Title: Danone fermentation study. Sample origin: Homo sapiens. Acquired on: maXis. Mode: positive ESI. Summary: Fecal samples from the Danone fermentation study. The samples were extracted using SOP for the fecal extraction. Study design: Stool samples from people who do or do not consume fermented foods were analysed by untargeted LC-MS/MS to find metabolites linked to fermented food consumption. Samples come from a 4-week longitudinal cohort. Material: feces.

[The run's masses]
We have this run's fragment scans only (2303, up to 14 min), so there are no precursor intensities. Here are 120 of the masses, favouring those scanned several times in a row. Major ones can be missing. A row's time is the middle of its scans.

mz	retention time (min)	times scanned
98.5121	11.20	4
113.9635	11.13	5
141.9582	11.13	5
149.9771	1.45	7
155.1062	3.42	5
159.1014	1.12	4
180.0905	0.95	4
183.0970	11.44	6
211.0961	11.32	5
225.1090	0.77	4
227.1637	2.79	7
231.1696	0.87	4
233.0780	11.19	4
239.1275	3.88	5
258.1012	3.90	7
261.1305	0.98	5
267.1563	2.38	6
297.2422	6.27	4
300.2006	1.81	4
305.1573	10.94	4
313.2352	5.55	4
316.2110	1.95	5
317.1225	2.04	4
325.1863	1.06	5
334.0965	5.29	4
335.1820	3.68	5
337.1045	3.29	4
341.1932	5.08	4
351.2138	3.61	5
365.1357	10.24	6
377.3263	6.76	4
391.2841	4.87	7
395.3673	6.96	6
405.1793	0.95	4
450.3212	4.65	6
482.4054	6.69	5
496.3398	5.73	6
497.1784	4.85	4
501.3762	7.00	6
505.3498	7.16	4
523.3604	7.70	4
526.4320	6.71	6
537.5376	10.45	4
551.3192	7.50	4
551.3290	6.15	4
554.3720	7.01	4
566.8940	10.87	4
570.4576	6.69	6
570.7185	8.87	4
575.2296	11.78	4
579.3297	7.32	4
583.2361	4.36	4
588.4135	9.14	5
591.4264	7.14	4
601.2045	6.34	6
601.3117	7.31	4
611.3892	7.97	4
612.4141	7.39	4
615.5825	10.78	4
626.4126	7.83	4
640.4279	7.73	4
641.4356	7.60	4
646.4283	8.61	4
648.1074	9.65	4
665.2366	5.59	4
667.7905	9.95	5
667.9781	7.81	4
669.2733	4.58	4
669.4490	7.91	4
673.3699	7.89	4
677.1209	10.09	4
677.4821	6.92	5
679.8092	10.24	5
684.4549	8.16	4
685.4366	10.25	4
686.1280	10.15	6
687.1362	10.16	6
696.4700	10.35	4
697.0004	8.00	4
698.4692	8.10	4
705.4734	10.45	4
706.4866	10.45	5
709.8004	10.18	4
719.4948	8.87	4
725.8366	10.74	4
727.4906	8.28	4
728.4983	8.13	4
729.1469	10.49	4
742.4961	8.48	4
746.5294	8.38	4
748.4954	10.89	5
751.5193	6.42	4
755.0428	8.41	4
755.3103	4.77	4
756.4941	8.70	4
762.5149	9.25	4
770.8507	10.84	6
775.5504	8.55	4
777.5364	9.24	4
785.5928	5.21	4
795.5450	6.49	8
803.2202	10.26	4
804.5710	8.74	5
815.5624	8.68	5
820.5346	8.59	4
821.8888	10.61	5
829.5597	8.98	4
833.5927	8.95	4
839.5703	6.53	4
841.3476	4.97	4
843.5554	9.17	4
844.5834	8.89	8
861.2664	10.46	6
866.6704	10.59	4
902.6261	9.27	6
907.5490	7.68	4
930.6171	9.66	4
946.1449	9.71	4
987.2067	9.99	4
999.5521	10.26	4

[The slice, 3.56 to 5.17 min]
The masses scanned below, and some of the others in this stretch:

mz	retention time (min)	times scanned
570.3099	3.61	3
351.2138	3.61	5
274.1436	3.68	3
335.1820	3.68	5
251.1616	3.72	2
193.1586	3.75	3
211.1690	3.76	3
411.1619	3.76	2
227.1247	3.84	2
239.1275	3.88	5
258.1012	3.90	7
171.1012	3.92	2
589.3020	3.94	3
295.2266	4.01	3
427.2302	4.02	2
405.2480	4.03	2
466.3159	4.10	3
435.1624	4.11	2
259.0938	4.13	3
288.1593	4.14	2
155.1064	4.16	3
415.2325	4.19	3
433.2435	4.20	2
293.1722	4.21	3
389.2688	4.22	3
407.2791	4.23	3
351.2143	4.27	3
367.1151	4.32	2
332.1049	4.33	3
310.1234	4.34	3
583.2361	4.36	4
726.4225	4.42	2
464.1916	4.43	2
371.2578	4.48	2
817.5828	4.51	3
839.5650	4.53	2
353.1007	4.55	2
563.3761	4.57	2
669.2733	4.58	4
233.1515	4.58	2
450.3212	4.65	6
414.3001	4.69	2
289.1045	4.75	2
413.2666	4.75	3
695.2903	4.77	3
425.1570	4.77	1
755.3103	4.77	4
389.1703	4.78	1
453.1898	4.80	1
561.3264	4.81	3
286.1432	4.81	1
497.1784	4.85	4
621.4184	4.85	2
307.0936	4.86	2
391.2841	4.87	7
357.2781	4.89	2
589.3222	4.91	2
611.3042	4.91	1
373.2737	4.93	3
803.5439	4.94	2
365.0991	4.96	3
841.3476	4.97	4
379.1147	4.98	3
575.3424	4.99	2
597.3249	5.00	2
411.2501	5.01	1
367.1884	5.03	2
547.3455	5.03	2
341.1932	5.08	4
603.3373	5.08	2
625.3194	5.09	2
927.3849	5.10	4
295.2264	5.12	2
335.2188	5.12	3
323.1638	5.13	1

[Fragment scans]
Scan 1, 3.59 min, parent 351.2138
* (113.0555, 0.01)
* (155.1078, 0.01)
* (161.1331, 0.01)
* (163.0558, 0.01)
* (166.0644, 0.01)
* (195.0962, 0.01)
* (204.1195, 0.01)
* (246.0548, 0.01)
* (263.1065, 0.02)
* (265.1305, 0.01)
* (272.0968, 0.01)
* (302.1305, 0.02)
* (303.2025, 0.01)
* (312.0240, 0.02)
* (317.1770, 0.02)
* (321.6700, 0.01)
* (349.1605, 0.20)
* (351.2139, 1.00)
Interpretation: Ion formula probably C18H32NaO5+. This scan alone may not settle the call.

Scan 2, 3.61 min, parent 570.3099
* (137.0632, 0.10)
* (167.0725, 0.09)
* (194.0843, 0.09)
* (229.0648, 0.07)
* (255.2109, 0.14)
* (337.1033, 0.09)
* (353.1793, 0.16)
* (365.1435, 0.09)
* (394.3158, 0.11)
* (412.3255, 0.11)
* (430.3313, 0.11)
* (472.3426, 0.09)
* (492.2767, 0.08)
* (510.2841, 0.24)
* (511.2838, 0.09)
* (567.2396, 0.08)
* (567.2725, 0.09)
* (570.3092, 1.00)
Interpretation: Composition C29H48NO8S+; not identified further. This scan alone may not settle the call.

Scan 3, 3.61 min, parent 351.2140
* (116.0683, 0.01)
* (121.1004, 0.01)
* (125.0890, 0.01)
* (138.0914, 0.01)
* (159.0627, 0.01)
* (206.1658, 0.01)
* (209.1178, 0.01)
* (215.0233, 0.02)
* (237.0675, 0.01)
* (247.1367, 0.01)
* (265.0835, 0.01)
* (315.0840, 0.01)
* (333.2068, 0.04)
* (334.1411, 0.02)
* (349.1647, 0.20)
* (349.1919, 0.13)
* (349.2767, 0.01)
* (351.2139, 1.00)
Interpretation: Ion formula probably C18H32NaO5+. This scan alone may not settle the call.

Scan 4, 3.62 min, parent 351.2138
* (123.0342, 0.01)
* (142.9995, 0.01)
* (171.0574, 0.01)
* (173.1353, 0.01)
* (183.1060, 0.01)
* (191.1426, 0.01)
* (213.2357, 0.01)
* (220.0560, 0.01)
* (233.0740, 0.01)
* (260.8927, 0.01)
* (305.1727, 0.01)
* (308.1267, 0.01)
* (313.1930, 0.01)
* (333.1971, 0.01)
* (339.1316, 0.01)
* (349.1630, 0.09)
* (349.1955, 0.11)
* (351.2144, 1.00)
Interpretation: Ion formula probably C18H32NaO5+. This scan alone may not settle the call.

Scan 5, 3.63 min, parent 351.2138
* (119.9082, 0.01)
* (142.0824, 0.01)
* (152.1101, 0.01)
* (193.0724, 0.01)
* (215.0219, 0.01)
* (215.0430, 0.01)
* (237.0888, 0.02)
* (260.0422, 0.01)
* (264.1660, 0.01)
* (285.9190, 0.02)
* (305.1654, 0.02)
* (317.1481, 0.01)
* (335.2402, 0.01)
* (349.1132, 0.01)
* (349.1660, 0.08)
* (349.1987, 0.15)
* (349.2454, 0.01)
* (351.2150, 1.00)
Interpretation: Ion formula probably C18H32NaO5+. This scan alone may not settle the call.

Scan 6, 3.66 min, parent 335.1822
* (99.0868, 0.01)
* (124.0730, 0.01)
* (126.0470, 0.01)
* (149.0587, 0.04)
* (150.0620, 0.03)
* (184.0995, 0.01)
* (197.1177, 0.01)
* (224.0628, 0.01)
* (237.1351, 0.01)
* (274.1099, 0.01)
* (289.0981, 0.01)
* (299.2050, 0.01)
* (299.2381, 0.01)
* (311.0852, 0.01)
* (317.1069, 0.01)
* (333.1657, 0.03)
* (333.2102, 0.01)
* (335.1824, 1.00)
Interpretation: Mass differences fit HCl to 299.2050.

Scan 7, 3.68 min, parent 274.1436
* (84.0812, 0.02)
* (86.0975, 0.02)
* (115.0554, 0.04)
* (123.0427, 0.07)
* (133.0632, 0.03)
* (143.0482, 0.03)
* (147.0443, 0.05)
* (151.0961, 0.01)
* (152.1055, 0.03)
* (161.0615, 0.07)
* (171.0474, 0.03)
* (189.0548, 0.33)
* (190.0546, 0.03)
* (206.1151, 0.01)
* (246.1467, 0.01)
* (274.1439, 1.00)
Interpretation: Composition C16H20NO3+; not identified further. This scan alone may not settle the call.
Fragment ions: 274.1439: C16H20NO3+ (precursor) | 189.0548: C11H9O3+ (C5H11N lost) | 147.0443: C9H7O2+ | 143.0482: C10H7O+ | 84.0812: C5H10N+

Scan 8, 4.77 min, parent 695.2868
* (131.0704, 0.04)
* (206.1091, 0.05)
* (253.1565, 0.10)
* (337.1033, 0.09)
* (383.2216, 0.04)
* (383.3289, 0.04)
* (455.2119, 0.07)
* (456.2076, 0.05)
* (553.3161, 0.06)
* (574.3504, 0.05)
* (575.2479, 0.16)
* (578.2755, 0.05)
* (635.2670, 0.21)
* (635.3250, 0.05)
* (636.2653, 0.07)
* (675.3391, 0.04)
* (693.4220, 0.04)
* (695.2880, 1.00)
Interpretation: Composition C32H48NaO15+; not identified further. This scan alone may not settle the call.

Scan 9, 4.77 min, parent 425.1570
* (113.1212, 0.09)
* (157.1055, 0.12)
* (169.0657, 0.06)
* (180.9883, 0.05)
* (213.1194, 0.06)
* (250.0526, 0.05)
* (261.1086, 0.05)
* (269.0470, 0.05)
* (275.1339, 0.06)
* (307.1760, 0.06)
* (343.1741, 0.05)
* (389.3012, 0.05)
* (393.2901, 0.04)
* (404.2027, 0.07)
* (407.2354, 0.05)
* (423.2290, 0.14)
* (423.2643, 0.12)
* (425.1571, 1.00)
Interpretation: Ion formula probably C22H26NaO7+. This scan alone may not settle the call.

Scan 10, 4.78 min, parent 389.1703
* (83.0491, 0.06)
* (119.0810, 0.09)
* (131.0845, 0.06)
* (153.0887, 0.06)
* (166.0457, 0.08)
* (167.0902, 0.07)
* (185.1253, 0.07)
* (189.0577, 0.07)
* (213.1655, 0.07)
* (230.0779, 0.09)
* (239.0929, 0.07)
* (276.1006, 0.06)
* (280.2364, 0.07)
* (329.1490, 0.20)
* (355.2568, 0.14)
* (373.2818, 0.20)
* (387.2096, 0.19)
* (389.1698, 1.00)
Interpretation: Mass differences fit C2H4O2 to 329.1490. Low-mass fragments fit 119.0810 C4H11N2O2+, 83.0491 C5H7O+.

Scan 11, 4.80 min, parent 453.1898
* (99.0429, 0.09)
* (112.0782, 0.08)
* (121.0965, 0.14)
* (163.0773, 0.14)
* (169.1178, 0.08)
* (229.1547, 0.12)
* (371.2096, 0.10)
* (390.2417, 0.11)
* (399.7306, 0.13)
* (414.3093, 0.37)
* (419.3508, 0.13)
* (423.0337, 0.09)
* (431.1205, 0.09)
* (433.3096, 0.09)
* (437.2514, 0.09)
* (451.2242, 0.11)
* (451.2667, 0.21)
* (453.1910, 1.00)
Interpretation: Low-mass fragments fit 121.0965 C4H13N2O2+.

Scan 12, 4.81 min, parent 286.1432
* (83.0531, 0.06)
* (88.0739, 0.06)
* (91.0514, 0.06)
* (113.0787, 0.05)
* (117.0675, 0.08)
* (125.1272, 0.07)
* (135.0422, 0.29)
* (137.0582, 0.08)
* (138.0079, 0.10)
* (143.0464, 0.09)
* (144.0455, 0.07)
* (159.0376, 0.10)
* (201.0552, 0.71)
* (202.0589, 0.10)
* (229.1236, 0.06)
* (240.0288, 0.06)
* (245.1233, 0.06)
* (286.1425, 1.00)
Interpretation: Composition C17H20NO3+; not identified further.

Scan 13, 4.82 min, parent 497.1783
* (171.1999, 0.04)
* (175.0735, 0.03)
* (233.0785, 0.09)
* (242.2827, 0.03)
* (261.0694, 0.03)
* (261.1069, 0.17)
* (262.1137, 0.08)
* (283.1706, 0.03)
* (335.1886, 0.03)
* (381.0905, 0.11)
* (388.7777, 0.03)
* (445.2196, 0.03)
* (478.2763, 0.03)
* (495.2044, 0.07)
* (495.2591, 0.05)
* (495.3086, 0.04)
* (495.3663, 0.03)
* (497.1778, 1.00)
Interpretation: Ion formula probably C25H30NaO9+. This scan alone may not settle the call.

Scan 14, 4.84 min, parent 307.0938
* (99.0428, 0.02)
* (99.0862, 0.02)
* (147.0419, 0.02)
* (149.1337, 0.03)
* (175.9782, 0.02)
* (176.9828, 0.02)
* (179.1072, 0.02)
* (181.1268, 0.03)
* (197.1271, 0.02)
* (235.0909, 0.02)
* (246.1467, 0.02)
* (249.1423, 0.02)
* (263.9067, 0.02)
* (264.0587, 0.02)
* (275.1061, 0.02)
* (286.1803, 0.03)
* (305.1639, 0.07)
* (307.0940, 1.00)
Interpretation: Ion formula probably C17H16NaO4+. This scan alone may not settle the call.

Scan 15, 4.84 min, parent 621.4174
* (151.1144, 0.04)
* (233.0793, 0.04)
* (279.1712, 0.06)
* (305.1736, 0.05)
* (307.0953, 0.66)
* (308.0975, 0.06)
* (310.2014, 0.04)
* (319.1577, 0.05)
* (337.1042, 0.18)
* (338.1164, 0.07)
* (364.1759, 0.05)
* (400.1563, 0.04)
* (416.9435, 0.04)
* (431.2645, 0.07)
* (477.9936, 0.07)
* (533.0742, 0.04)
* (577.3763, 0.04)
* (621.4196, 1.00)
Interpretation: Ion formula probably C30H62NaO11+. Another ion of the same compound would help confirm this.

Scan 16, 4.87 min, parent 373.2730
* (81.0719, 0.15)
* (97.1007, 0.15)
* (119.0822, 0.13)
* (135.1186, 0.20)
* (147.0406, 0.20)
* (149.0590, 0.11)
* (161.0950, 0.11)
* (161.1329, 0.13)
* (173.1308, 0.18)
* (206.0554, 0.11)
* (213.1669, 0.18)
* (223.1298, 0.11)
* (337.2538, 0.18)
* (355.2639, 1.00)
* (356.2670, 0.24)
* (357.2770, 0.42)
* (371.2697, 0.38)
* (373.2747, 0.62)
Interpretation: Composition C24H37O3+; not identified further.

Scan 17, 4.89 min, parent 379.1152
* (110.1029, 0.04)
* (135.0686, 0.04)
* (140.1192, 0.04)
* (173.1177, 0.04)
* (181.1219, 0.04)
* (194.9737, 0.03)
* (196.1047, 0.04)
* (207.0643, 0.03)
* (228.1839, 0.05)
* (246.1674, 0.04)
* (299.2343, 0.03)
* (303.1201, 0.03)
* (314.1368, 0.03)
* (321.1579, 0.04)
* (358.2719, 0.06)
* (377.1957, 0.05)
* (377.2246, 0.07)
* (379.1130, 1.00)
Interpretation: Ion formula probably C20H20NaO6+. This scan alone may not settle the call.

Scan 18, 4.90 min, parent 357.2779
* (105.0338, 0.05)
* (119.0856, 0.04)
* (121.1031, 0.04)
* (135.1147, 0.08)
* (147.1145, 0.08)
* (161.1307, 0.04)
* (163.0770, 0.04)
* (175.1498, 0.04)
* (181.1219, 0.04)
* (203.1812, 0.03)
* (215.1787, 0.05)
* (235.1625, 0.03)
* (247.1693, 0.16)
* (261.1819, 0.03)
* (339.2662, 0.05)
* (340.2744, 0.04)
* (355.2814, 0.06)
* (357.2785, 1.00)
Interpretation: Ion formula probably C24H37O2+.

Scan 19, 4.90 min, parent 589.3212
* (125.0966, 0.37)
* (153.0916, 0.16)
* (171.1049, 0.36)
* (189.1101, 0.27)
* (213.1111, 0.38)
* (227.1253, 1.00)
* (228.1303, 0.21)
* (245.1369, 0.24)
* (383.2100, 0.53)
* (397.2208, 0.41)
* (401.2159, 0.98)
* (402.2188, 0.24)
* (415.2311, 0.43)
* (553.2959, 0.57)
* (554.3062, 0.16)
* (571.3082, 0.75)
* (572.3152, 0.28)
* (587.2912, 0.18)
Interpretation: Composition C29H49O12+; not identified further.

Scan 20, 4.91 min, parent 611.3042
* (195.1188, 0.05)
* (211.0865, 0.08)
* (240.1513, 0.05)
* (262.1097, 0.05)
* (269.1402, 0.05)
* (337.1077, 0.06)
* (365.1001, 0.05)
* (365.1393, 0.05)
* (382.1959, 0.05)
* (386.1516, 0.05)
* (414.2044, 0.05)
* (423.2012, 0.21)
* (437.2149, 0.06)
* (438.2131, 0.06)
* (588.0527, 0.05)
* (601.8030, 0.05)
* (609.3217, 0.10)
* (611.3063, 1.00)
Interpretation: Composition C29H48NaO12+; not identified further. This scan alone may not settle the call.

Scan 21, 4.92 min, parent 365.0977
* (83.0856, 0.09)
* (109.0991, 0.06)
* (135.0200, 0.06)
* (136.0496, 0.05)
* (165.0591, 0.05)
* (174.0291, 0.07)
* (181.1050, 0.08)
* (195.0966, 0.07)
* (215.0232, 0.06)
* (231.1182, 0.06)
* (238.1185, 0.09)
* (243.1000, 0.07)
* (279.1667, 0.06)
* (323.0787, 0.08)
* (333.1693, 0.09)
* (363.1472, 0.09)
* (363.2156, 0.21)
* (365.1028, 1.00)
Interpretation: Ion formula probably C19H18NaO6+. This scan alone may not settle the call.

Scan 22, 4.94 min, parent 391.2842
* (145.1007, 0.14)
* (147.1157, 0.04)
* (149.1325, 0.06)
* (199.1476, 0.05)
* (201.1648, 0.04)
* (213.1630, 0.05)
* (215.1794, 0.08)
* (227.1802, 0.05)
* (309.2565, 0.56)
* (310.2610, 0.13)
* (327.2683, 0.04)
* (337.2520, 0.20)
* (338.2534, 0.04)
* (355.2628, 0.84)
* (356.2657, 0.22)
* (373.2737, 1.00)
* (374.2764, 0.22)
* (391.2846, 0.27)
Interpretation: Putatively 12-Ketolithocholic acid (C24H38O4, [M+H]+): CC(CCC(=O)O)C1CCC2C3CCC4CC(O)CCC4(C)C3CC(=O)C12C Isomers are not excluded.
Fragment ions: 391.2846: C24H39O4+ (precursor) | 373.2737: C24H37O3+ (H2O lost) | 355.2628: C24H35O2+ (2 H2O lost) | 337.2520: C24H33O+ (3 H2O lost) | 327.2683: C23H35O+ (CH2O2 + H2O lost) | 309.2565: C23H33+ | 215.1794: C16H23+ | 213.1630: C16H21+ | 199.1476: C15H19+ | 149.1325: C11H17+ | 145.1007: C11H13+

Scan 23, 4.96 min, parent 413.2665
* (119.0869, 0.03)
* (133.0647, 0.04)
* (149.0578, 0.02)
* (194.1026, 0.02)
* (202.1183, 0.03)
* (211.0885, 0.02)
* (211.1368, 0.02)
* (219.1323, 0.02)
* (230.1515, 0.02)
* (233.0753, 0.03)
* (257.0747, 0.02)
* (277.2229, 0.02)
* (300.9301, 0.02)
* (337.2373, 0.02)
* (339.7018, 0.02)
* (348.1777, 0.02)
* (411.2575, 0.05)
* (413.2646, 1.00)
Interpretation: Composition C24H38NaO4+; not identified further. This scan alone may not settle the call.

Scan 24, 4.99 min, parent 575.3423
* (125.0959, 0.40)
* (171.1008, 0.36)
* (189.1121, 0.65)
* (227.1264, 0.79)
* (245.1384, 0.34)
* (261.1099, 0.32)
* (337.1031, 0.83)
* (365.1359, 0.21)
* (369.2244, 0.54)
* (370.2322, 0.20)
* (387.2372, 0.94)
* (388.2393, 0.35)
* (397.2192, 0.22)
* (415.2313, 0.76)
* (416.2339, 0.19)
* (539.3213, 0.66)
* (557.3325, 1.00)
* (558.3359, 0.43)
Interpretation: Ion formula probably C29H51O11+.
Fragment ions: 557.3325: C29H49O10+ (H2O lost) | 539.3213: C29H47O9+ (2 H2O lost) | 415.2313: C21H35O8+ | 387.2372: C20H35O7+ | 245.1384: C12H21O5+ | 189.1121: C9H17O4+ | 171.1008: C9H15O3+ | 125.0959: C8H13O+

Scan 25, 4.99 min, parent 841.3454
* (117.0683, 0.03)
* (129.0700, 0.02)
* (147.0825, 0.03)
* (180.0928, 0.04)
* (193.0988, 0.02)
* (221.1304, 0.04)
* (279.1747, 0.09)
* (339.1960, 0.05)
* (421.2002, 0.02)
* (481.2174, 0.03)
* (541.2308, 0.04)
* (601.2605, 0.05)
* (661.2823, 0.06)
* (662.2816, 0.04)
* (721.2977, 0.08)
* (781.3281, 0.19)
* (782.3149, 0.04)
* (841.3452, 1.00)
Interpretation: Ion formula probably C38H58NaO19+. This scan alone may not settle the call.
Fragment ions: 841.3452: C38H58NaO19+ (precursor) | 781.3281: C38H53O17+ | 661.2823: C32H46NaO13+ | 601.2605: C30H42NaO11+ | 421.2002: C26H29O5+ | 339.1960: C22H27O3+ | 279.1747: C20H23O+ | 180.0928: C14H12+• | 129.0700: C10H9+

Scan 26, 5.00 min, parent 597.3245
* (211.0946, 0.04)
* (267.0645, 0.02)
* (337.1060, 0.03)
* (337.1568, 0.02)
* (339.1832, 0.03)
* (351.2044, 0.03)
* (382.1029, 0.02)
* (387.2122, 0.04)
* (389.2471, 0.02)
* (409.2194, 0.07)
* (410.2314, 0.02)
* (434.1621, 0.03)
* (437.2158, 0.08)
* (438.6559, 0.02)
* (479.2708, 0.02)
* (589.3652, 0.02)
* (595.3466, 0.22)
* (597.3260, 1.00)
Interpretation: Composition C29H50NaO11+; not identified further. This scan alone may not settle the call.

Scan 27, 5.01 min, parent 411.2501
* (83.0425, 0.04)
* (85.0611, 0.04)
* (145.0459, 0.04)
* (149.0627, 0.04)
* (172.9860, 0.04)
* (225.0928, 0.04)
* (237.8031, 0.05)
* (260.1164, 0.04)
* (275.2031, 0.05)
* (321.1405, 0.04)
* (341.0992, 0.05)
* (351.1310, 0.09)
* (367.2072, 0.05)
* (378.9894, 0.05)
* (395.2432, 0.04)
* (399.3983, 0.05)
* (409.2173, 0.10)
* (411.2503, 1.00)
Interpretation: Ion formula probably C24H36NaO4+. This scan alone may not settle the call.

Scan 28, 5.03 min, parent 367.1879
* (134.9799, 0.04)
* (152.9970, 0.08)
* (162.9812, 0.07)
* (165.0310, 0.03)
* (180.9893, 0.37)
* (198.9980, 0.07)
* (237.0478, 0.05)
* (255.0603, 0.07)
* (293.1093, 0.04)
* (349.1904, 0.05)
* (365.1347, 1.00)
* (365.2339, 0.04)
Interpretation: Ion formula probably C16H32O7P+. This scan alone may not settle the call. Some main peaks are unassigned, so the spectrum may be mixed.

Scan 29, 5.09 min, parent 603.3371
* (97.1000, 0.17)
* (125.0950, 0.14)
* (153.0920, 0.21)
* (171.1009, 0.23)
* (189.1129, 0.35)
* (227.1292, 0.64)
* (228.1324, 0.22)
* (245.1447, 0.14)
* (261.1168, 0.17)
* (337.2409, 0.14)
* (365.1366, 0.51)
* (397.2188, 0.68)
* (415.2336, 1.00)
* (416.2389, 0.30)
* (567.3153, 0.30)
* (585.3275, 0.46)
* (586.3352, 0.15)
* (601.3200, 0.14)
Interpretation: Composition C30H51O12+; not identified further. This scan alone may not settle the call.

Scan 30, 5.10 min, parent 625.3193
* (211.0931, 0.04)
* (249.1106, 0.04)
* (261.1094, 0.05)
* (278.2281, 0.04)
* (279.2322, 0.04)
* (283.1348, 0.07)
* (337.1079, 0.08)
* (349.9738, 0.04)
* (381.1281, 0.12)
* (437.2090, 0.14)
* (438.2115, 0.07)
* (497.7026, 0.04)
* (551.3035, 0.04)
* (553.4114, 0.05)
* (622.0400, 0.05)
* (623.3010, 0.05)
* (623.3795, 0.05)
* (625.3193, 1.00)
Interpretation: Ion formula probably C30H50NaO12+. This scan alone may not settle the call.

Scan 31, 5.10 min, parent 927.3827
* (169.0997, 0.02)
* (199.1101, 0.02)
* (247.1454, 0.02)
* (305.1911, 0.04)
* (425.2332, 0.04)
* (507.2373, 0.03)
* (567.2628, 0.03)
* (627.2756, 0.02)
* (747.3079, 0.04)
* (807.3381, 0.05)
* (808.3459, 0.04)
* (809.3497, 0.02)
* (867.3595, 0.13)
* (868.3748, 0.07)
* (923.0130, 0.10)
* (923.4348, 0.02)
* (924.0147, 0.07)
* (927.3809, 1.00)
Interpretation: Ion formula probably C42H64NaO21+.

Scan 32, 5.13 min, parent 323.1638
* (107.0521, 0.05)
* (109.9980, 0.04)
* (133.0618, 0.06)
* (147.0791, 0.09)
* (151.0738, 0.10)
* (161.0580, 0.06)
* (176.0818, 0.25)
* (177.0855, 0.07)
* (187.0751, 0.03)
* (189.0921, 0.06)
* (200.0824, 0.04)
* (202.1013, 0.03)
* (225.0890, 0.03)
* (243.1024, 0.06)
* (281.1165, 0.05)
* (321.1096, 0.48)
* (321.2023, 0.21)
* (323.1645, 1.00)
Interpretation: Composition C21H23O3+; not identified further. This scan alone may not settle the call.

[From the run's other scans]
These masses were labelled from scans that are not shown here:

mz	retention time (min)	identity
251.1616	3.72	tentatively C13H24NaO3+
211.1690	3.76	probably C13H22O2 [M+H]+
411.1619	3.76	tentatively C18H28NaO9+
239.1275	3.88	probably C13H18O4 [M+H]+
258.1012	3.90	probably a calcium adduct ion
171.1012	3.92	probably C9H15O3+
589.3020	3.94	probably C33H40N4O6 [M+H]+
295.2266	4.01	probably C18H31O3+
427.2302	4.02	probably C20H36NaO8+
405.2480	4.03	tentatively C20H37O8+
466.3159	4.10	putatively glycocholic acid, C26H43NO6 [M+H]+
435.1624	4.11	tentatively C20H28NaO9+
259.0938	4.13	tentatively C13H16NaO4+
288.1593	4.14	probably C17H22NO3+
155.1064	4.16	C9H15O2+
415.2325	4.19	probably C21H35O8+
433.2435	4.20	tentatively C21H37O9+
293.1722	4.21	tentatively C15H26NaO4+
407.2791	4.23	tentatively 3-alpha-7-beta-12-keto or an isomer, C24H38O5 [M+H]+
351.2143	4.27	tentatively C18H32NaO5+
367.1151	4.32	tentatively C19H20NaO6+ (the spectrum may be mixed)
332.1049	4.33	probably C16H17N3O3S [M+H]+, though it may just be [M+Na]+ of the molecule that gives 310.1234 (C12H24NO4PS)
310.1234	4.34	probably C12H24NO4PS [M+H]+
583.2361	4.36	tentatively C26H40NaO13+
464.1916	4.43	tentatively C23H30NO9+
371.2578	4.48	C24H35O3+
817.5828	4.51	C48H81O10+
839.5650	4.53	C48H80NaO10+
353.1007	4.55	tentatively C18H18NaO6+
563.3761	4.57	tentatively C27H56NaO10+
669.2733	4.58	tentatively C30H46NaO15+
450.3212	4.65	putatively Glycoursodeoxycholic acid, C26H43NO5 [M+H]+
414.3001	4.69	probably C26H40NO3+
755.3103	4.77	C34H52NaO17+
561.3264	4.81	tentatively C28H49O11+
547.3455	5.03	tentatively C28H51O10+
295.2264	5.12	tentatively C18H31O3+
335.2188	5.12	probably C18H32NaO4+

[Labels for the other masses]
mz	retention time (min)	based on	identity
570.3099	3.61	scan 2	probably C29H48NO8S+
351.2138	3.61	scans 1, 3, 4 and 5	tentatively C18H32NaO5+
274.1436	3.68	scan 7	probably C16H20NO3+
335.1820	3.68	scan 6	no label
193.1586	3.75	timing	probably [M+H-H2O]+ of the molecule that gives 211.1690 (C13H22O2)
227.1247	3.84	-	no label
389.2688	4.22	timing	probably [M+H-H2O]+ of the molecule that gives 407.2791 (tentatively 3-alpha-7-beta-12-keto or an isomer)
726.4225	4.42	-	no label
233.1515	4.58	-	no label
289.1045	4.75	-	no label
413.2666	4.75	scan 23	probably C24H38NaO4+
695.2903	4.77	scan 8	probably C32H48NaO15+
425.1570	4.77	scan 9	tentatively C22H26NaO7+
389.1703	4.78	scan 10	no label
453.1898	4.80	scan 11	no label
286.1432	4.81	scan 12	probably C17H20NO3+
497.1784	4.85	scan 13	tentatively C25H30NaO9+
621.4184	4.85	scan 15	tentatively C30H62NaO11+
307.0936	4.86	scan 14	tentatively C17H16NaO4+
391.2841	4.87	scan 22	putatively 12-Ketolithocholic acid, C24H38O4 [M+H]+
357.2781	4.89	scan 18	tentatively C24H37O2+
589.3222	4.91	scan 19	probably C29H49O12+
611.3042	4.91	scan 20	probably C29H48NaO12+
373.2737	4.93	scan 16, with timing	probably [M+H-H2O]+ of the molecule that gives 391.2841 (putatively 12-Ketolithocholic acid)
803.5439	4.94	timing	probably [2M+Na]+ of the molecule that gives 391.2841 (putatively 12-Ketolithocholic acid)
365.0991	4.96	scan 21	tentatively C19H18NaO6+
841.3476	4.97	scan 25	tentatively C38H58NaO19+
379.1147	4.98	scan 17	tentatively C20H20NaO6+
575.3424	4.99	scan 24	tentatively C29H51O11+
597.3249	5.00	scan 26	probably C29H50NaO11+
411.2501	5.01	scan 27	tentatively C24H36NaO4+
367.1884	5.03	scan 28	tentatively C16H32O7P+ (the spectrum may be mixed)
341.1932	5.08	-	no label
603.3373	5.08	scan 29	probably C30H51O12+
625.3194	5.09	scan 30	tentatively C30H50NaO12+
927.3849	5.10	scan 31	tentatively C42H64NaO21+
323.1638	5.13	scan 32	probably C21H23O3+

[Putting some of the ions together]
- At 3.76 min, 2 masses probably come from one molecule, C13H22O2: 211.1690 [M+H]+ and 193.1586 [M+H-H2O]+.
- At 4.23 min, 2 masses probably come from one molecule, tentatively 3-alpha-7-beta-12-keto or an isomer (C24H38O5): 407.2791 [M+H]+ and 389.2688 [M+H-H2O]+.
- At 4.87 min, 3 masses probably come from one molecule, putatively 12-Ketolithocholic acid (C24H38O4): 391.2841 [M+H]+, 373.2737 [M+H-H2O]+ and 803.5439 [2M+Na]+.